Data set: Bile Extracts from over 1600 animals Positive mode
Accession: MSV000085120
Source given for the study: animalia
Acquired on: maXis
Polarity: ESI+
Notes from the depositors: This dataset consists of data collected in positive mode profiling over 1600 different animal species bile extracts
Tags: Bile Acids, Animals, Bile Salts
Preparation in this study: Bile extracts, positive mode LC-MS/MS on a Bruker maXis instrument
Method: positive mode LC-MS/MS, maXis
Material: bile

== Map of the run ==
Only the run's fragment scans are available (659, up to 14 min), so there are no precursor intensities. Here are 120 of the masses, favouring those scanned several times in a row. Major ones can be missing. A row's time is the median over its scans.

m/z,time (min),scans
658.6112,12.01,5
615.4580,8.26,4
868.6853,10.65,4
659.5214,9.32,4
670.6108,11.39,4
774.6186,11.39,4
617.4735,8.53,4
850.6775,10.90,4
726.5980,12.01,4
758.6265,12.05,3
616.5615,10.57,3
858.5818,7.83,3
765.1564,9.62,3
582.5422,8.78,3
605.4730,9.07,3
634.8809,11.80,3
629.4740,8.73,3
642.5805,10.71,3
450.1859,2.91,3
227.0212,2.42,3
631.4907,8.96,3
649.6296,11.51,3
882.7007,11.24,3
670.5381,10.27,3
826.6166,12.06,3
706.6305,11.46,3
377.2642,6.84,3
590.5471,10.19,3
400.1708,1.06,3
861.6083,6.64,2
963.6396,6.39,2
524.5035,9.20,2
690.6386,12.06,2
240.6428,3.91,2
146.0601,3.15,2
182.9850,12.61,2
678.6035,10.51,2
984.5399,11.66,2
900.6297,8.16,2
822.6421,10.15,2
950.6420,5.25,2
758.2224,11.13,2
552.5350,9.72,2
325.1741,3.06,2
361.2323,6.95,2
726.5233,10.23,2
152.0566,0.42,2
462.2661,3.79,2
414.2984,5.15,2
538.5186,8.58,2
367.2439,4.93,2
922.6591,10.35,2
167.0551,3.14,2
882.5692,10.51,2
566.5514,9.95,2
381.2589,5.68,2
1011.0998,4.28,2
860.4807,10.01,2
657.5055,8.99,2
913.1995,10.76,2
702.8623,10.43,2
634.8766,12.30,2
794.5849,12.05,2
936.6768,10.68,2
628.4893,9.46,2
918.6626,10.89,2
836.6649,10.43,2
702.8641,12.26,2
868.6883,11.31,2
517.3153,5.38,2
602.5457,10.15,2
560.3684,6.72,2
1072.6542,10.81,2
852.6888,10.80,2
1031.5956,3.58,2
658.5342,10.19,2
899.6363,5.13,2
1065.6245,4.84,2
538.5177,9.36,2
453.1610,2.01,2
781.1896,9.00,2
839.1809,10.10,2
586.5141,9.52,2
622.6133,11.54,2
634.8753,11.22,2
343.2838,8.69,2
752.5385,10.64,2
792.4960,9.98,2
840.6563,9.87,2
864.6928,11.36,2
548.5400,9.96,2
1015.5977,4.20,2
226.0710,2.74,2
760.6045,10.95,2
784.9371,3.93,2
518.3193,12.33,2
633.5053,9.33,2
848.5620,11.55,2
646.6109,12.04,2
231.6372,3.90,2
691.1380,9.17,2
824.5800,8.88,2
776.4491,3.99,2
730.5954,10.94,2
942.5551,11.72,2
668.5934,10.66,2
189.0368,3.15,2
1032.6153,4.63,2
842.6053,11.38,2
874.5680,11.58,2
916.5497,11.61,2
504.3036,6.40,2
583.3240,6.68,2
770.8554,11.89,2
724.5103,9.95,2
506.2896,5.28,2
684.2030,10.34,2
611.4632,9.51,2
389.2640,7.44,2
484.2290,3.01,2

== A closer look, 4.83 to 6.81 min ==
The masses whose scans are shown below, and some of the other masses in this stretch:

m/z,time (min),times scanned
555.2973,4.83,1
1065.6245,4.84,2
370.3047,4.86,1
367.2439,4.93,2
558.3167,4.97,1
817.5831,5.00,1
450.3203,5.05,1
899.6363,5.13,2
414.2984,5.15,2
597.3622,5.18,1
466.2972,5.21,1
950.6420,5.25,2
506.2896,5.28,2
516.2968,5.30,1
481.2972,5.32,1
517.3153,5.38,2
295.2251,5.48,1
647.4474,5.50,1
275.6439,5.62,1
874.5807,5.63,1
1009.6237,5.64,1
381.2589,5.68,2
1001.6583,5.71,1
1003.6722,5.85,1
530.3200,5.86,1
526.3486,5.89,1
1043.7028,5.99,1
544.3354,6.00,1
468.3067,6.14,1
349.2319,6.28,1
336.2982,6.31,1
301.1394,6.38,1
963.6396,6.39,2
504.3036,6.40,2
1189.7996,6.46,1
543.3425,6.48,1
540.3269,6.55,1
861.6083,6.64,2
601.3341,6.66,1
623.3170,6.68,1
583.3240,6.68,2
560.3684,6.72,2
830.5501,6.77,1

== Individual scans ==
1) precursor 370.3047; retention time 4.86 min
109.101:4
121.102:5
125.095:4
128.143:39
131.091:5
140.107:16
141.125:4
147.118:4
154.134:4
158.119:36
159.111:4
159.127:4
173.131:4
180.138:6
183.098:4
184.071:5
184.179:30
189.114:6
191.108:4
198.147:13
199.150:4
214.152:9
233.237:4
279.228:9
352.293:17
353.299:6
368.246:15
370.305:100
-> Neutral losses: H2O to 352.293. Small ions: 128.143 C8H18N+, 121.102 C9H13+.

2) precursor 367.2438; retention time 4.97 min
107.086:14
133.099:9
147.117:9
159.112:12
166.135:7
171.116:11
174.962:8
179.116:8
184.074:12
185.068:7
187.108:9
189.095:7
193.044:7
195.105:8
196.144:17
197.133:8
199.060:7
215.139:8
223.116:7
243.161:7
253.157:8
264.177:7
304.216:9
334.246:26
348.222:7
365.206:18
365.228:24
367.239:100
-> Small ions: 147.117 C11H15+, 107.086 C8H11+.

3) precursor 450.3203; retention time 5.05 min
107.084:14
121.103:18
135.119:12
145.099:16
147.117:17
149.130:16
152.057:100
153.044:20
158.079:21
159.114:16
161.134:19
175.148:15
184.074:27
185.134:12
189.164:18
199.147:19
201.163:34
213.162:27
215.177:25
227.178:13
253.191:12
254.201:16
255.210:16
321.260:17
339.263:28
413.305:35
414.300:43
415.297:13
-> Composition C26H44NO5+; not identified further.

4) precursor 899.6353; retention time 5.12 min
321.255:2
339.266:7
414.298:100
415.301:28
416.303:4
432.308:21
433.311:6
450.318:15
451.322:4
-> Composition C52H87N2O10+; not identified further. This scan alone may not settle the call.
Fragment ions: 414.298: C26H40NO3+; 432.308: C26H42NO4+

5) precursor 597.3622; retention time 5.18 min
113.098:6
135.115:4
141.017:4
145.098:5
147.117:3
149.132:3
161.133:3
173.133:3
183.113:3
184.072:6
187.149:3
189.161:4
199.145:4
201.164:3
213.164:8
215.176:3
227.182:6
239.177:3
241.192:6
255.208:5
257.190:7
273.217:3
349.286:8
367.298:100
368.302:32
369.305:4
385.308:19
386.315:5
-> Best ion formula, uncertain: C32H53O10+. Likely class: Steroids and steroid derivatives.
Fragment ions: 213.164: C16H21+; 241.192: C18H25+; 255.208: C19H27+; 257.190: C18H25O+; 367.298: C26H39O+; 385.308: C26H41O2+

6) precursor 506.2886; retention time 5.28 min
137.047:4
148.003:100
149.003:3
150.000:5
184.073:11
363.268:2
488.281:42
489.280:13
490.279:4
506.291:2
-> [M+Na]+ of C26H45NO5S; probably Taurolithocholic acid, CC(CCC(=O)NCCS(=O)(=O)O)C1CCC2C3CCC4CC(O)CCC4(C)C3CCC12C or a near isomer. Likely class: Steroids and steroid derivatives. This scan alone may not settle the call.
Fragment ions: 150.000: C7H4NOS+; 488.281: C26H43NNaO4S+ (H2O lost); 506.291: precursor
Ranked candidates for C26H45NO5S [M+Na]+: Taurolithocholic acid, CC(CCC(=O)NCCS(=O)(=O)O)C1CCC2C3CCC4CC(O)CCC4(C)C3CCC12C: 29%; CC(CCC(=O)NCCS(=O)(=O)O)C1CCC2C3C(O)CC4CCCCC4(C)C3CCC12C: 13%; CC(CCC(=O)NCCS(=O)(=O)O)C1CCC2C3CCC4CC(O)CCC4(C)C3CC(C)C12: 3%; CC(CCC(=O)NCCS(=O)(=O)O)C1CCC2C3CCC4CCCCC4(C)C3CC(O)C12C (in silico): 3%; something else: 52%

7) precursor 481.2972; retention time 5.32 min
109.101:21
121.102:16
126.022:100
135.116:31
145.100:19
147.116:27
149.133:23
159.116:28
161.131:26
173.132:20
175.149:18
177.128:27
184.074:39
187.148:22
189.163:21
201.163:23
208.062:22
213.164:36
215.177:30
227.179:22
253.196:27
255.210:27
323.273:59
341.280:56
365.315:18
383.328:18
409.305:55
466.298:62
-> Small ions: 149.133 C11H17+, 121.102 C9H13+.

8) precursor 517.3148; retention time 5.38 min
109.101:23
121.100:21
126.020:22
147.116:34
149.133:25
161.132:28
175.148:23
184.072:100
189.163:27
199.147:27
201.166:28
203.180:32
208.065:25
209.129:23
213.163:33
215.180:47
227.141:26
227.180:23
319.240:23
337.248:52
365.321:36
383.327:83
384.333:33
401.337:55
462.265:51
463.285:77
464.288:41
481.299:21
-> Neutral losses: 3 H2O to 463.285, C6H12O6 to 337.248. Small ions: 149.133 C11H17+, 109.101 C8H13+. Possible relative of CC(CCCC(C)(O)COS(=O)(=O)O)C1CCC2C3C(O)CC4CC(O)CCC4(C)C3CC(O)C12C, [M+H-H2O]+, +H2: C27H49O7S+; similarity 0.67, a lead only.

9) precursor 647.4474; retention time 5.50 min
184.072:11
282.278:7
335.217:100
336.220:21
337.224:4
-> Best ion formula, uncertain: C36H64NaO8+.
Fragment ions: 335.217: C18H32NaO4+

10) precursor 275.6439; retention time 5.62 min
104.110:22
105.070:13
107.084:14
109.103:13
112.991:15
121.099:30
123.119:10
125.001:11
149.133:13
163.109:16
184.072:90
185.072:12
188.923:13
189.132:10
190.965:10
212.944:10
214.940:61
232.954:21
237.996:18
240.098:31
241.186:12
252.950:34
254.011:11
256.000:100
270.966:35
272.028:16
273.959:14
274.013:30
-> Unassigned.

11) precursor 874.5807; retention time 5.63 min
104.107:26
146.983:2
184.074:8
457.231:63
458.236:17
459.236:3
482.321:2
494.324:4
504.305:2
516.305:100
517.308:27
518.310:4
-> Best ion formula, uncertain: C46H84NO14+. Another ion of the same compound would help confirm this.
Fragment ions: 104.107: C5H14NO+; 516.305: C22H46NO12+

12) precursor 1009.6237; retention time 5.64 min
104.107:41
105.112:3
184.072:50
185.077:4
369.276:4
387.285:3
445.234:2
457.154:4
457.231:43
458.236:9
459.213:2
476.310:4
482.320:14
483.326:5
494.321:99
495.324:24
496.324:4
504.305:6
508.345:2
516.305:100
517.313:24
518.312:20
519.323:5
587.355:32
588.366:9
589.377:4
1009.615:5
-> Best ion formula, uncertain: C48H96N2NaO14P2+.
Fragment ions: 104.107: C5H14NO+; 1009.615: precursor

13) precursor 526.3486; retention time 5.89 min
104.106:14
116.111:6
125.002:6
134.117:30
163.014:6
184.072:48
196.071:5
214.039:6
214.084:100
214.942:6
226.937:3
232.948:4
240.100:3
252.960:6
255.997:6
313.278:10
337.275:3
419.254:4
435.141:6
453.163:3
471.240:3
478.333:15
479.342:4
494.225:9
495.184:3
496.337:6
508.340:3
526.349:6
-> Likely formula C25H52NO8P ([M+H]+, ion C25H53NO8P+). Likely class: Glycerophospholipids.
Fragment ions: 104.106: C5H14NO+; 134.117: C6H16NO2+; 163.014: C5H8O4P+; 184.072: C5H15NO4P+; 196.071: C6H15NO4P+; 496.337: C24H51NO7P+ (CH2O lost); 526.349: precursor
Ranked candidates for C25H52NO8P [M+H]+: CCCCCCCCCCCCCCCC(=O)OCC(O)COP(=O)([O-])OCC(O)C[N+](C)(C)C (in silico): 11%; something else: 89%

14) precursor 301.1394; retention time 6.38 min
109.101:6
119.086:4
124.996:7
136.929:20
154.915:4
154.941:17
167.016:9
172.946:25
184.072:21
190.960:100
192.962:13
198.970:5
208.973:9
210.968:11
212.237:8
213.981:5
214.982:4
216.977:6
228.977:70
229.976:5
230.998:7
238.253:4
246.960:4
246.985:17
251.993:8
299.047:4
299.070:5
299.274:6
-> Best ion formula, uncertain: C16H22NaO4+. Another ion of the same compound would help confirm this. Some main peaks are unassigned, so the spectrum may be mixed.

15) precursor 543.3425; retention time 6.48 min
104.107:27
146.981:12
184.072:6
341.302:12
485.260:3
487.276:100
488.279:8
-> Tentatively the lipid LPS 18:0 (C24H48NO9P, [M+NH4]+). Another ion of the same compound would help confirm this.
Fragment ions: 104.107: C5H14NO+; 184.072: C5H15NO4P+; 341.302: C21H41O3+; 487.276: C20H44N2O9P+ (C4H8 lost)

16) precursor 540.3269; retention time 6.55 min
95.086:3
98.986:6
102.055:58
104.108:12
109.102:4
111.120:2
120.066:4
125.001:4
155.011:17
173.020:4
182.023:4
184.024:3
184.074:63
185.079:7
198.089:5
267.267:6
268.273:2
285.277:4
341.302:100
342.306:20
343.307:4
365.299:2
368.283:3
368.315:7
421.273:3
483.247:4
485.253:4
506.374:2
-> Likely formula C25H50NO9P ([M+H]+, ion C25H51NO9P+). Likely class: Glycerophospholipids.
Fragment ions: 102.055: C4H8NO2+; 104.108: C5H14NO+; 120.066: C4H10NO3+; 267.267: C18H35O+; 341.302: C21H41O3+; 368.315: C22H42NO3+
Ranked candidates for C25H50NO9P [M+H]+: CCCCCCCCCCCCCCCCCC(=O)OCC(O)COP(=O)(O)OCC(N)C(=O)OC: 10%; CCCCCCCCCCCCCCCCCC(=O)OCC(O)COP(=O)(O)OCC(NC)C(=O)O: 4%; CCCCCCCCCCCCCCCCCC(=O)OCC(O)COP(=O)(O)OC(C)C(N)C(=O)O: 4%; something else: 82%

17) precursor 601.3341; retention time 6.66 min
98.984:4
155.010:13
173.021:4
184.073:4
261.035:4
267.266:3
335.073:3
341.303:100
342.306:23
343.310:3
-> Likely the lipid LPI 18:0 (C27H53O12P, [M+H]+).
Fragment ions: 98.984: H4O4P+; 155.010: C3H8O5P+; 341.303: C21H41O3+

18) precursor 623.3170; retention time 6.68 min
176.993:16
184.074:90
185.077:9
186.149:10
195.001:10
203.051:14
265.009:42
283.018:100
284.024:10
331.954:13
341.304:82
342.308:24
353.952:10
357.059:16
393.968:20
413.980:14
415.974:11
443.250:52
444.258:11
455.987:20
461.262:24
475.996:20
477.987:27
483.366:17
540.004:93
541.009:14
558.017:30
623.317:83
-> Elutes with scan 17, and the two masses fit one molecule, C27H53O12P, as [M+H]+ there and [M+Na]+ here. Going by this scan only: Neutral losses: C6H10O5 to 461.262, C6H12O6 to 443.250.

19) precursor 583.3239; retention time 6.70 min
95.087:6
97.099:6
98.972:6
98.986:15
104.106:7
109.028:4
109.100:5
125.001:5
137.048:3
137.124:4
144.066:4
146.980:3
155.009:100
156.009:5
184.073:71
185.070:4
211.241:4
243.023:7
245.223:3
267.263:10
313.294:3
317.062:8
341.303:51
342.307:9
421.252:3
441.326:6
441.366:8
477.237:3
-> Elutes with scan 17, and the two masses fit one molecule, C27H53O12P, as [M+H]+ there and [M+H-H2O]+ here. Going by this scan only: Small ions: 104.106 C5H14NO+, 97.099 C7H13+, 95.087 C7H11+.

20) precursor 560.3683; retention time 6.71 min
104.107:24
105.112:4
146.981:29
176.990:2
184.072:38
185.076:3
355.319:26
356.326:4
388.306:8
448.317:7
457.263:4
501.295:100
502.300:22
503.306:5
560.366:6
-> Tentatively the lipid LPC 19:0 (C27H56NO7P, [M+Na]+).
Fragment ions: 104.107: C5H14NO+; 146.981: C2H5NaO4P+; 355.319: C22H43O3+; 457.263: C22H43NaO6P+; 501.295: C24H47NaO7P+ (C3H9N lost); 560.366: precursor

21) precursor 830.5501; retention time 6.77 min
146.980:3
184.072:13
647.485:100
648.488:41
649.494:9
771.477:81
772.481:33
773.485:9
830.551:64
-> Likely the lipid PC 34:1;O3 (C42H82NO11P, [M+Na]+).
Fragment ions: 771.477: C39H73NaO11P+ (C3H9N lost)

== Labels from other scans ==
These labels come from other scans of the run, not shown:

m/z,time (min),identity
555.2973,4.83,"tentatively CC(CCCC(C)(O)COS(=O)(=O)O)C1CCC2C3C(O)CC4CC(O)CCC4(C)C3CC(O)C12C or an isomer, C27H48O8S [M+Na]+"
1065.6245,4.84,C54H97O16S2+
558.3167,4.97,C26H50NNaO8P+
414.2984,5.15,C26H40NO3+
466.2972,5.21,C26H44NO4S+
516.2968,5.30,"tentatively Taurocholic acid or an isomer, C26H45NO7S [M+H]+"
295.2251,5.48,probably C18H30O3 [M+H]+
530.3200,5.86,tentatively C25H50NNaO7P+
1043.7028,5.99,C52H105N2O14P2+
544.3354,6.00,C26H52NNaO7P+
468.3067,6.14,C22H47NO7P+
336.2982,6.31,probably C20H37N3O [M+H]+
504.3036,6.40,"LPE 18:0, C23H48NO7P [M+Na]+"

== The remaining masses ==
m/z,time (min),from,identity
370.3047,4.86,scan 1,unknown
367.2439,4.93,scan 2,unknown
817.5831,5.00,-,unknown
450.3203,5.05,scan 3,probably C26H44NO5+
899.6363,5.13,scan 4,probably C52H87N2O10+
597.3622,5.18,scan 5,tentatively C32H53O10+
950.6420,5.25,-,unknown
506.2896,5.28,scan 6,"likely Taurolithocholic acid or an isomer, C26H45NO5S [M+Na]+"
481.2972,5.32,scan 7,unknown
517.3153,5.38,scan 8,unknown
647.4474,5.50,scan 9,tentatively C36H64NaO8+
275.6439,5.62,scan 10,unknown
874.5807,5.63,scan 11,tentatively C46H84NO14+
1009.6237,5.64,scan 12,tentatively C48H96N2NaO14P2+
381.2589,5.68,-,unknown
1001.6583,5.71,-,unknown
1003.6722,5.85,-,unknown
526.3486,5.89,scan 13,probably C25H52NO8P [M+H]+
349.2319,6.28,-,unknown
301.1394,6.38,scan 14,tentatively C16H22NaO4+ (the spectrum may be mixed)
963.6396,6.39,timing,probably [2M+H]+ of the molecule that gives 504.3036 (LPE 18:0)
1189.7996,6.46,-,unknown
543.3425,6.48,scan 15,"tentatively LPS 18:0, C24H48NO9P [M+NH4]+"
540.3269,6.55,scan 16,probably C25H50NO9P [M+H]+
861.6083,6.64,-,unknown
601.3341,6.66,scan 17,"likely LPI 18:0, C27H53O12P [M+H]+"
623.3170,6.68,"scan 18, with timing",probably [M+Na]+ of the molecule that gives 601.3341 (likely LPI 18:0)
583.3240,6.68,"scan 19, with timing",probably [M+H-H2O]+ of the molecule that gives 601.3341 (likely LPI 18:0)
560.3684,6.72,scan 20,"tentatively LPC 19:0, C27H56NO7P [M+Na]+"
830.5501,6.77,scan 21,"likely PC 34:1;O3, C42H82NO11P [M+Na]+"

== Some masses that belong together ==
- At 6.40 min, 2 masses probably come from one molecule, LPE 18:0 (C23H48NO7P): 504.3036 [M+Na]+ and 963.6396 [2M+H]+.
- At 6.66 min, 3 masses probably come from one molecule, likely LPI 18:0 (C27H53O12P): 601.3341 [M+H]+, 623.3170 [M+Na]+ and 583.3240 [M+H-H2O]+.